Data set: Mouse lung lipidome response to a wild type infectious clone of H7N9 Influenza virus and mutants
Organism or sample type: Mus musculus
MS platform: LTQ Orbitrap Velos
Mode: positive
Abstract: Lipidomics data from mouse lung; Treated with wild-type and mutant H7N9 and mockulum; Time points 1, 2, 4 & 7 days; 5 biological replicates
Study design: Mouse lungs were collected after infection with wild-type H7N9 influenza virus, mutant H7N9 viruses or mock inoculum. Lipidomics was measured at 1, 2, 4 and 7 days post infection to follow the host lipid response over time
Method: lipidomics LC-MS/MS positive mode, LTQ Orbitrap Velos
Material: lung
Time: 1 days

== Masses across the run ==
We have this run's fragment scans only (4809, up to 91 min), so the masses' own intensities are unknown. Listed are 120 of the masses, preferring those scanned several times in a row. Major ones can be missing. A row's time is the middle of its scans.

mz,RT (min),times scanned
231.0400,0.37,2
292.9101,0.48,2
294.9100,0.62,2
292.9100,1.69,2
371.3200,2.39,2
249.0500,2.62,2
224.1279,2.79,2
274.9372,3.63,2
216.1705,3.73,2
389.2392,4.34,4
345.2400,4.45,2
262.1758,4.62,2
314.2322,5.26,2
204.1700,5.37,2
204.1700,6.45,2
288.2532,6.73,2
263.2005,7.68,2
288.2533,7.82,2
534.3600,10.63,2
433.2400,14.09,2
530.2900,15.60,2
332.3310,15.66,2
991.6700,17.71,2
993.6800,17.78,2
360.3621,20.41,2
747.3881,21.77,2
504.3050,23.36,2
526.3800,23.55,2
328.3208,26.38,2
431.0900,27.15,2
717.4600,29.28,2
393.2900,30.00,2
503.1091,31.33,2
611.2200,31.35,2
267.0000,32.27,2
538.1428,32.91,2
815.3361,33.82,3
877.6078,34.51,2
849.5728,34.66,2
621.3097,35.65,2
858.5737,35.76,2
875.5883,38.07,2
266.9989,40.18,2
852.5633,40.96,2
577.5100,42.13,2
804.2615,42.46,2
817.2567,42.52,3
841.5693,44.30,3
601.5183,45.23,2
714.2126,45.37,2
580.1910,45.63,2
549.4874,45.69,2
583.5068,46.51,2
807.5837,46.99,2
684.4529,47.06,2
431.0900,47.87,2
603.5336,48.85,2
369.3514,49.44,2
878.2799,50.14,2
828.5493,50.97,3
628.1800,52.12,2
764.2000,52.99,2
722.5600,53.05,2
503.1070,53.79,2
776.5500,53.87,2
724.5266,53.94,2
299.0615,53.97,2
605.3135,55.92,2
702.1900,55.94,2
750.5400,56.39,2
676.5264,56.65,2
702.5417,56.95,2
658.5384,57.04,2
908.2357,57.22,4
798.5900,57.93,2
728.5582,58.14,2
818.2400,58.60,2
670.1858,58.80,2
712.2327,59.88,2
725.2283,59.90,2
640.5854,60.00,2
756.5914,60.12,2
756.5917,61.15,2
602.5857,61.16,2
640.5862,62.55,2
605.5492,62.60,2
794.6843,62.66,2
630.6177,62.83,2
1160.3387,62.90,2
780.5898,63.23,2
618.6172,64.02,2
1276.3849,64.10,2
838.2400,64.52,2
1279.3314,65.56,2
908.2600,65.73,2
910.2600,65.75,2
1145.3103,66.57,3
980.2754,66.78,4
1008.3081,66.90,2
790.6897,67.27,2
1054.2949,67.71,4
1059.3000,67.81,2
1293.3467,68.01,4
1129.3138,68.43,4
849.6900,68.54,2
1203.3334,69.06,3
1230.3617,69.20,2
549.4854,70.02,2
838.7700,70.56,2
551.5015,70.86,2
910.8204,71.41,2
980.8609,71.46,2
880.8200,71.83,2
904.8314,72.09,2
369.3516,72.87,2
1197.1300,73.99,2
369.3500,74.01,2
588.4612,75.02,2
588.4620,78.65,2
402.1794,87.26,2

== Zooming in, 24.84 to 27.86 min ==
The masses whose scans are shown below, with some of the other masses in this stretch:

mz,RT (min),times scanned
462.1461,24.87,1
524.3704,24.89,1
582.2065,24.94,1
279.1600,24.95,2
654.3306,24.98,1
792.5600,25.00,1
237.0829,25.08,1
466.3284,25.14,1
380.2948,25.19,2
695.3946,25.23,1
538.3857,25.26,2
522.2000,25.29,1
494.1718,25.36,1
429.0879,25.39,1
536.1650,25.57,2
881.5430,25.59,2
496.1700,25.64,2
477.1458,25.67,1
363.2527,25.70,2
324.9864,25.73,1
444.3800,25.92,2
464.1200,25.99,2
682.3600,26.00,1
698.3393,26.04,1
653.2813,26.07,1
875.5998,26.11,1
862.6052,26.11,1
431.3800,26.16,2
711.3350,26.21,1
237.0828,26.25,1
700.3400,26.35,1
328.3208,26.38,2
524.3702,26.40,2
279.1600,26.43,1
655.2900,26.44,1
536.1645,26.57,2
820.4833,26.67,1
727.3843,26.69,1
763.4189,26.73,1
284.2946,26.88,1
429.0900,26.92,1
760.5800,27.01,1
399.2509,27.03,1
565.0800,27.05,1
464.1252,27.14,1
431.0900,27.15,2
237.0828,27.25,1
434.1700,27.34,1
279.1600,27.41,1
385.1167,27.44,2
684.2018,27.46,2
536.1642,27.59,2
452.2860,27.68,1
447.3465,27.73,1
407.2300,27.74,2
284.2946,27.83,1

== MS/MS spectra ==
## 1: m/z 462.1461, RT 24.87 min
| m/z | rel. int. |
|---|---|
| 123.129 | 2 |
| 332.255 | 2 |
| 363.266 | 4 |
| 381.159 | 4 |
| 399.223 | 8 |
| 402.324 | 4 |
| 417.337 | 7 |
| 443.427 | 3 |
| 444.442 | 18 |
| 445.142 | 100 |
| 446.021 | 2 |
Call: Likely siloxane background ion. A better scan would help confirm this. (p = 0.93)

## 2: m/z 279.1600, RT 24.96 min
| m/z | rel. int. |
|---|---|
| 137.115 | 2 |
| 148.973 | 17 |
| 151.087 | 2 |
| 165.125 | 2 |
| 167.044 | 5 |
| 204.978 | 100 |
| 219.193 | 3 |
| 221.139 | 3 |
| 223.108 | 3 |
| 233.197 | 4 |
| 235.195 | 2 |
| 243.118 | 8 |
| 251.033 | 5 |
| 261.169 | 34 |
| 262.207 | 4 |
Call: Ion formula C16H23O4+; adduct and structure open. A better scan would help confirm this. Some main peaks are unassigned, so the spectrum may be mixed.

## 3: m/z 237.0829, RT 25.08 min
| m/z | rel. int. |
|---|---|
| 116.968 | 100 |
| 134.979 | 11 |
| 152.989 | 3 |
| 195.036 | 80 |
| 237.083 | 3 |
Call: Likely inorganic or metal-containing ion. (p = 0.93)

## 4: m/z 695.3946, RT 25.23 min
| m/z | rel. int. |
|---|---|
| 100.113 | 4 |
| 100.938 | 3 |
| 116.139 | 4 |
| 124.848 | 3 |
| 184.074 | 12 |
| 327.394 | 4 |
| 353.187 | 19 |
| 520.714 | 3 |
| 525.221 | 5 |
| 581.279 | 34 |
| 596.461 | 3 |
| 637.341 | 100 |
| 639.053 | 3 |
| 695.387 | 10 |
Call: Formula candidates: C32H59N2O14+, score 0.15. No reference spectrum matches.

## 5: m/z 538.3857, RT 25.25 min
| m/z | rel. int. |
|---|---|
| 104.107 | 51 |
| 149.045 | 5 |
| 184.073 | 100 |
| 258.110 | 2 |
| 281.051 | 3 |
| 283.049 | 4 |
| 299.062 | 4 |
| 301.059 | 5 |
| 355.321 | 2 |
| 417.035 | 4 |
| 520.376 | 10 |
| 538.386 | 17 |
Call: lysophosphatidylcholine; LPC 19:0; C27H56NO7P; [M+H]+. The spectrum gives chain length, not branching or attachment site.
Peaks:
  538.386 precursor
  520.376 C27H55NO6P+ loss of H2O
  184.073 C5H15NO4P+
  104.107 C5H14NO+

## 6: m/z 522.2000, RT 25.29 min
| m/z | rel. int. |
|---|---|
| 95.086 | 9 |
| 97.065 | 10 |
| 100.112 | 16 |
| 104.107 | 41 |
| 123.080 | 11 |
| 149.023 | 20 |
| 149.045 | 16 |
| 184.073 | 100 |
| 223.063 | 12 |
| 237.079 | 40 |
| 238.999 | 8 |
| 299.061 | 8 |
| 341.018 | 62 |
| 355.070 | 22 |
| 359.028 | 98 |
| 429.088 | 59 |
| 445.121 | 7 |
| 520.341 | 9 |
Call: By mass alone: 104.107 C5H14NO+, 100.112 C6H14N+, 97.065 C6H9O+, 95.086 C7H11+. Formula: undetermined. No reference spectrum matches.

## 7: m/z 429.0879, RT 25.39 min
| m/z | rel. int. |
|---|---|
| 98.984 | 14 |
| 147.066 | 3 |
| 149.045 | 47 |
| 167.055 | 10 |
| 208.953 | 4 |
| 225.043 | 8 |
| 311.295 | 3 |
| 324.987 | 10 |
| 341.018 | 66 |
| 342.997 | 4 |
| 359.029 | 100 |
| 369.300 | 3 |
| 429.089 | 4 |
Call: Likely siloxane background ion. (p = 0.95)

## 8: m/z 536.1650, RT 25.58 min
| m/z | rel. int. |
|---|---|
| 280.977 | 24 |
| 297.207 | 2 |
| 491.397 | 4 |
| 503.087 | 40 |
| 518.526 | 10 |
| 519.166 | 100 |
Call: Likely siloxane background ion. A better scan would help confirm this. (p = 0.93)

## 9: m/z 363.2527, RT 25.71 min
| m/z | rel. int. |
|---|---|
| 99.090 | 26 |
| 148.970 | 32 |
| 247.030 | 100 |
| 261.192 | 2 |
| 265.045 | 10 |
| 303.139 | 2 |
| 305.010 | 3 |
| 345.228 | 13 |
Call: Ion formula C22H35O4+; adduct and structure open. A better scan would help confirm this. Some main peaks are unassigned, so the spectrum may be mixed.

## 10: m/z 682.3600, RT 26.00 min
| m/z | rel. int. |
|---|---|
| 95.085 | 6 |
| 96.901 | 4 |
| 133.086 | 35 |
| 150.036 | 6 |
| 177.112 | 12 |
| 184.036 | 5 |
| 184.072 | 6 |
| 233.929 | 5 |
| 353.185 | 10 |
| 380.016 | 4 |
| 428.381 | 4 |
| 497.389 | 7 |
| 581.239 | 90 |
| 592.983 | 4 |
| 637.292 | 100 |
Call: By mass alone: 133.086 C6H13O3+, 95.085 C7H11+. Formula: undetermined. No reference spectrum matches.

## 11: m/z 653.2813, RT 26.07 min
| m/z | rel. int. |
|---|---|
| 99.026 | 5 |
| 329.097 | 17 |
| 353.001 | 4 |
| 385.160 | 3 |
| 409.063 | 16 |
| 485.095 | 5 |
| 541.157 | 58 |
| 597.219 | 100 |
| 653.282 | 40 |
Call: Losses from the precursor: C4H8 to 597.219. Formula candidates: C29H49O14S+, score 0.20. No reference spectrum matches.

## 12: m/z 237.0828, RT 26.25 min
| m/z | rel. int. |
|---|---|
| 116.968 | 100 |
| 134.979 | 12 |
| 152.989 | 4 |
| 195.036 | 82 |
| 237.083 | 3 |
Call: Likely inorganic or metal-containing ion. (p = 0.93)

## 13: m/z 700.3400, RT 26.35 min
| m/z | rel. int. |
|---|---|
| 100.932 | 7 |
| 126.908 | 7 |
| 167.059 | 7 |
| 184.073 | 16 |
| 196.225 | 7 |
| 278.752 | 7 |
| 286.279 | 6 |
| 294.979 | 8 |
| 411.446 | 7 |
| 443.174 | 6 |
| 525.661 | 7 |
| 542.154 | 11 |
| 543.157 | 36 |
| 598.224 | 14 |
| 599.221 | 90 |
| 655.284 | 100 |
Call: Losses from the precursor: C2H7N to 655.284. Formula: undetermined. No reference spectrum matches.

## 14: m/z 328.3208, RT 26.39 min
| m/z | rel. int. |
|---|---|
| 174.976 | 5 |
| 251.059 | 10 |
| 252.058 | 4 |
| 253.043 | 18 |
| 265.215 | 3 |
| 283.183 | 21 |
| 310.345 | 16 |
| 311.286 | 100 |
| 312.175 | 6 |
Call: Ion formula probably C20H42NO2+. Some main peaks are unassigned, so the spectrum may be mixed.

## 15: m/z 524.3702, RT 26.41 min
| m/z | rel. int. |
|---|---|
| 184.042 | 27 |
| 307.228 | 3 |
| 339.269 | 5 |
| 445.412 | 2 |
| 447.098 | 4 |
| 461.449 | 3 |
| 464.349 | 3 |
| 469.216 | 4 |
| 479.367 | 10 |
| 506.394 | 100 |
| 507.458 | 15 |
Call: Ion formula C26H55NO7P+; adduct and structure open. Some main peaks are unassigned, so the spectrum may be mixed.

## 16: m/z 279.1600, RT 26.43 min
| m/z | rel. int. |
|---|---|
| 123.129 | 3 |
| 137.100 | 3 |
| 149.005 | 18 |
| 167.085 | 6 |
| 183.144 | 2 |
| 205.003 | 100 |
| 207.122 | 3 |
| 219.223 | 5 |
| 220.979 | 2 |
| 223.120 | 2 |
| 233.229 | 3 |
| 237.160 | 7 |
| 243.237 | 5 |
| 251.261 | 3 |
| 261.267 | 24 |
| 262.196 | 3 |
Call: Ion formula probably C16H23O4+. A better scan would help confirm this. Some main peaks are unassigned, so the spectrum may be mixed.

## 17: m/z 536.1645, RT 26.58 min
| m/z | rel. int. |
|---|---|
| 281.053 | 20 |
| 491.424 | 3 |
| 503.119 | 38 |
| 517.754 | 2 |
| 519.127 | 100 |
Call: Likely siloxane background ion. A better scan would help confirm this. (p = 0.93)

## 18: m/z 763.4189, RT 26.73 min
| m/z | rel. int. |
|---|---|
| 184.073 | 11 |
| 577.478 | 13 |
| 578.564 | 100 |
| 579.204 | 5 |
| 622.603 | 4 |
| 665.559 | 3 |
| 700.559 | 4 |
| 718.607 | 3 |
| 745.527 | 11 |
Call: Ion formula probably C39H64NaO13+. A better scan would help confirm this. Some main peaks are unassigned, so the spectrum may be mixed.

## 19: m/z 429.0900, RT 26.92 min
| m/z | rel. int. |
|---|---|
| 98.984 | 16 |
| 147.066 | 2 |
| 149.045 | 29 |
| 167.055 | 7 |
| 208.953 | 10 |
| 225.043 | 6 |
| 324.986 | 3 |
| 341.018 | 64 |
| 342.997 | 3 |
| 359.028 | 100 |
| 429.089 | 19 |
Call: Likely siloxane background ion. (p = 0.95)

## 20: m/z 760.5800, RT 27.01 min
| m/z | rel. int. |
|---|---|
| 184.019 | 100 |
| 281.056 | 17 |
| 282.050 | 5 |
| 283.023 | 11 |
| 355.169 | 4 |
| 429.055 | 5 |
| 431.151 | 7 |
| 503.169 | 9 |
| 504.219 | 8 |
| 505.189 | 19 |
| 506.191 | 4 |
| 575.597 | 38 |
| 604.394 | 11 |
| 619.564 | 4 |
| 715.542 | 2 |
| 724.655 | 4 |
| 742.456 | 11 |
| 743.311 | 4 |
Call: Ion formula probably C42H83NO8P+. A better scan would help confirm this. Some main peaks are unassigned, so the spectrum may be mixed.

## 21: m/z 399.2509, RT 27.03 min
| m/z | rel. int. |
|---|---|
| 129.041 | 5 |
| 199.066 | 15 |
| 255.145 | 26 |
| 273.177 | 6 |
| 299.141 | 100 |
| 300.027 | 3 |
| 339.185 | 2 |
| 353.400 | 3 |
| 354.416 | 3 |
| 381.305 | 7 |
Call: Ion formula probably C18H40O7P+. A better scan would help confirm this. Some main peaks are unassigned, so the spectrum may be mixed.

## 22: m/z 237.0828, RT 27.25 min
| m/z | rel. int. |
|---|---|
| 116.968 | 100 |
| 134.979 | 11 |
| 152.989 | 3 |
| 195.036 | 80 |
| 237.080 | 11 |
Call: Likely inorganic or metal-containing ion. (p = 0.93)

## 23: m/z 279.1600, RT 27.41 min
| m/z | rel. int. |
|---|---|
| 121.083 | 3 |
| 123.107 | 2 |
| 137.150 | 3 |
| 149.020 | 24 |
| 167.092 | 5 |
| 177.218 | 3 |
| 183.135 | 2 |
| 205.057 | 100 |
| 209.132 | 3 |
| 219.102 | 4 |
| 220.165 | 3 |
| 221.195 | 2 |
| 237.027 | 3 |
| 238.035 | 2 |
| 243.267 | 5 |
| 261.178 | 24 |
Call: Ion formula probably C16H23O4+. A better scan would help confirm this. Some main peaks are unassigned, so the spectrum may be mixed.

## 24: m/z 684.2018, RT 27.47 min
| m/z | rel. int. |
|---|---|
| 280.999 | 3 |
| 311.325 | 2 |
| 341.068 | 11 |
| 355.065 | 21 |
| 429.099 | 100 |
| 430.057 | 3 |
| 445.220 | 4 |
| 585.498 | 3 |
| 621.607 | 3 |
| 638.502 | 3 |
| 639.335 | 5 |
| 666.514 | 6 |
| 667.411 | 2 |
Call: Likely siloxane background ion. A better scan would help confirm this. (p = 0.93)

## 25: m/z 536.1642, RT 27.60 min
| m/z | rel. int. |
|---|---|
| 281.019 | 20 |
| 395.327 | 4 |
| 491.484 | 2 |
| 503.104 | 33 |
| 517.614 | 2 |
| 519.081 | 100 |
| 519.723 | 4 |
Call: Likely siloxane background ion. A better scan would help confirm this. (p = 0.93)

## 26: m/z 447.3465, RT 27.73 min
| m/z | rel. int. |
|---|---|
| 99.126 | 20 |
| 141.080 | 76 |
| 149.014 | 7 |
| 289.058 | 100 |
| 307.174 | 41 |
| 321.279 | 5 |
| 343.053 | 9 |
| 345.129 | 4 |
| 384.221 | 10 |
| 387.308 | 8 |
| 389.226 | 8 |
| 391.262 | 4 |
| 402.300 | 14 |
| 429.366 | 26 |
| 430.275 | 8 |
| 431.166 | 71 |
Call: Ion formula probably C28H47O4+. Another ion of the same compound would help confirm this. Some main peaks are unassigned, so the spectrum may be mixed.

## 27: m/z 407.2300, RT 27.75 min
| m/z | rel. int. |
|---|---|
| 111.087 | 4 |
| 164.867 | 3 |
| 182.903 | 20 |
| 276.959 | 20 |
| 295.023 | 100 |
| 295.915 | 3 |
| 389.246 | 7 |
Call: Ion formula probably C20H39O4S2+. A better scan would help confirm this. Some main peaks are unassigned, so the spectrum may be mixed.

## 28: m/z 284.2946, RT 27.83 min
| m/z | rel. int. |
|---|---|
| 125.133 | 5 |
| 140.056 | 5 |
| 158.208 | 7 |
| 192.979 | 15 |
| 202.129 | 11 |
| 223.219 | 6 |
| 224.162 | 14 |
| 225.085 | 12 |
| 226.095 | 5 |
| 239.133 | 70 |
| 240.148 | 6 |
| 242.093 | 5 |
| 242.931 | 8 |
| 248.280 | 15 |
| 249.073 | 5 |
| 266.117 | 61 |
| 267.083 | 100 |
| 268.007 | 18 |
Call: Ion formula probably C18H38NO+. Some main peaks are unassigned, so the spectrum may be mixed.

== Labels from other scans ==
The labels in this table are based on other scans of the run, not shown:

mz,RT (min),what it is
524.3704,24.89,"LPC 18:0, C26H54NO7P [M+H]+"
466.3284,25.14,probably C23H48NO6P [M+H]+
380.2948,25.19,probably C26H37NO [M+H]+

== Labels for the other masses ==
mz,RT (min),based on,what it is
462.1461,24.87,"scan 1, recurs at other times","probably a siloxane background ion (perhaps background, or a peak's tail)"
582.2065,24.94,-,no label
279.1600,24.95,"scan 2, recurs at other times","probably C16H23O4+ (the spectrum may be mixed) (perhaps background, or a peak's tail)"
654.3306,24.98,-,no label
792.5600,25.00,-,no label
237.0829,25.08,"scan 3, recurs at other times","probably an inorganic or metal-containing ion (perhaps background, or a peak's tail)"
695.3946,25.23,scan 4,no label
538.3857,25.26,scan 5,"LPC 19:0, C27H56NO7P [M+H]+"
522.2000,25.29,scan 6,no label
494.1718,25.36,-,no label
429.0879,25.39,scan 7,probably a siloxane background ion
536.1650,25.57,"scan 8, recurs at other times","probably a siloxane background ion (perhaps background, or a peak's tail)"
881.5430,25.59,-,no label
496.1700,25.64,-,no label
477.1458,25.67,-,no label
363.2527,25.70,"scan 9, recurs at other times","probably C22H35O4+ (the spectrum may be mixed) (perhaps background, or a peak's tail)"
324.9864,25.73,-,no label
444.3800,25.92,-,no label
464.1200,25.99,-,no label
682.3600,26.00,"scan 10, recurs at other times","no label (perhaps background, or a peak's tail)"
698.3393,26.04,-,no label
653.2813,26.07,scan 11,no label
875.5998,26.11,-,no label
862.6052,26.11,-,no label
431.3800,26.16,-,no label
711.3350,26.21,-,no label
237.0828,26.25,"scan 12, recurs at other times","probably an inorganic or metal-containing ion (perhaps background, or a peak's tail)"
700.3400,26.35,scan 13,no label
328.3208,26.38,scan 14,tentatively C20H42NO2+ (the spectrum may be mixed)
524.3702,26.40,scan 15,probably C26H55NO7P+ (the spectrum may be mixed)
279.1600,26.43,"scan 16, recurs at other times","tentatively C16H23O4+ (the spectrum may be mixed) (perhaps background, or a peak's tail)"
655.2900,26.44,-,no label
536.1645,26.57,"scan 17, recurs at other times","probably a siloxane background ion (perhaps background, or a peak's tail)"
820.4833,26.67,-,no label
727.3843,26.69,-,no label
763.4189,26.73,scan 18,tentatively C39H64NaO13+ (the spectrum may be mixed)
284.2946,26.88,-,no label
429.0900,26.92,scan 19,probably a siloxane background ion
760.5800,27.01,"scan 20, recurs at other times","tentatively C42H83NO8P+ (the spectrum may be mixed) (perhaps background, or a peak's tail)"
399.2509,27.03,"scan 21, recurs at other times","tentatively C18H40O7P+ (the spectrum may be mixed) (perhaps background, or a peak's tail)"
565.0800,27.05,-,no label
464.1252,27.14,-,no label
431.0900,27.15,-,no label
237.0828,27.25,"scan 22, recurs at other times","probably an inorganic or metal-containing ion (perhaps background, or a peak's tail)"
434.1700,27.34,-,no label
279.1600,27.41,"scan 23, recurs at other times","tentatively C16H23O4+ (the spectrum may be mixed) (perhaps background, or a peak's tail)"
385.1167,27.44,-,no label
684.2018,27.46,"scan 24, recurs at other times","probably a siloxane background ion (perhaps background, or a peak's tail)"
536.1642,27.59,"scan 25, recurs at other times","probably a siloxane background ion (perhaps background, or a peak's tail)"
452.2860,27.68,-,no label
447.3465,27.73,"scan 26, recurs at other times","tentatively C28H47O4+ (the spectrum may be mixed) (perhaps background, or a peak's tail)"
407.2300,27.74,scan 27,tentatively C20H39O4S2+ (the spectrum may be mixed)
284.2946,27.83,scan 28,tentatively C18H38NO+ (the spectrum may be mixed)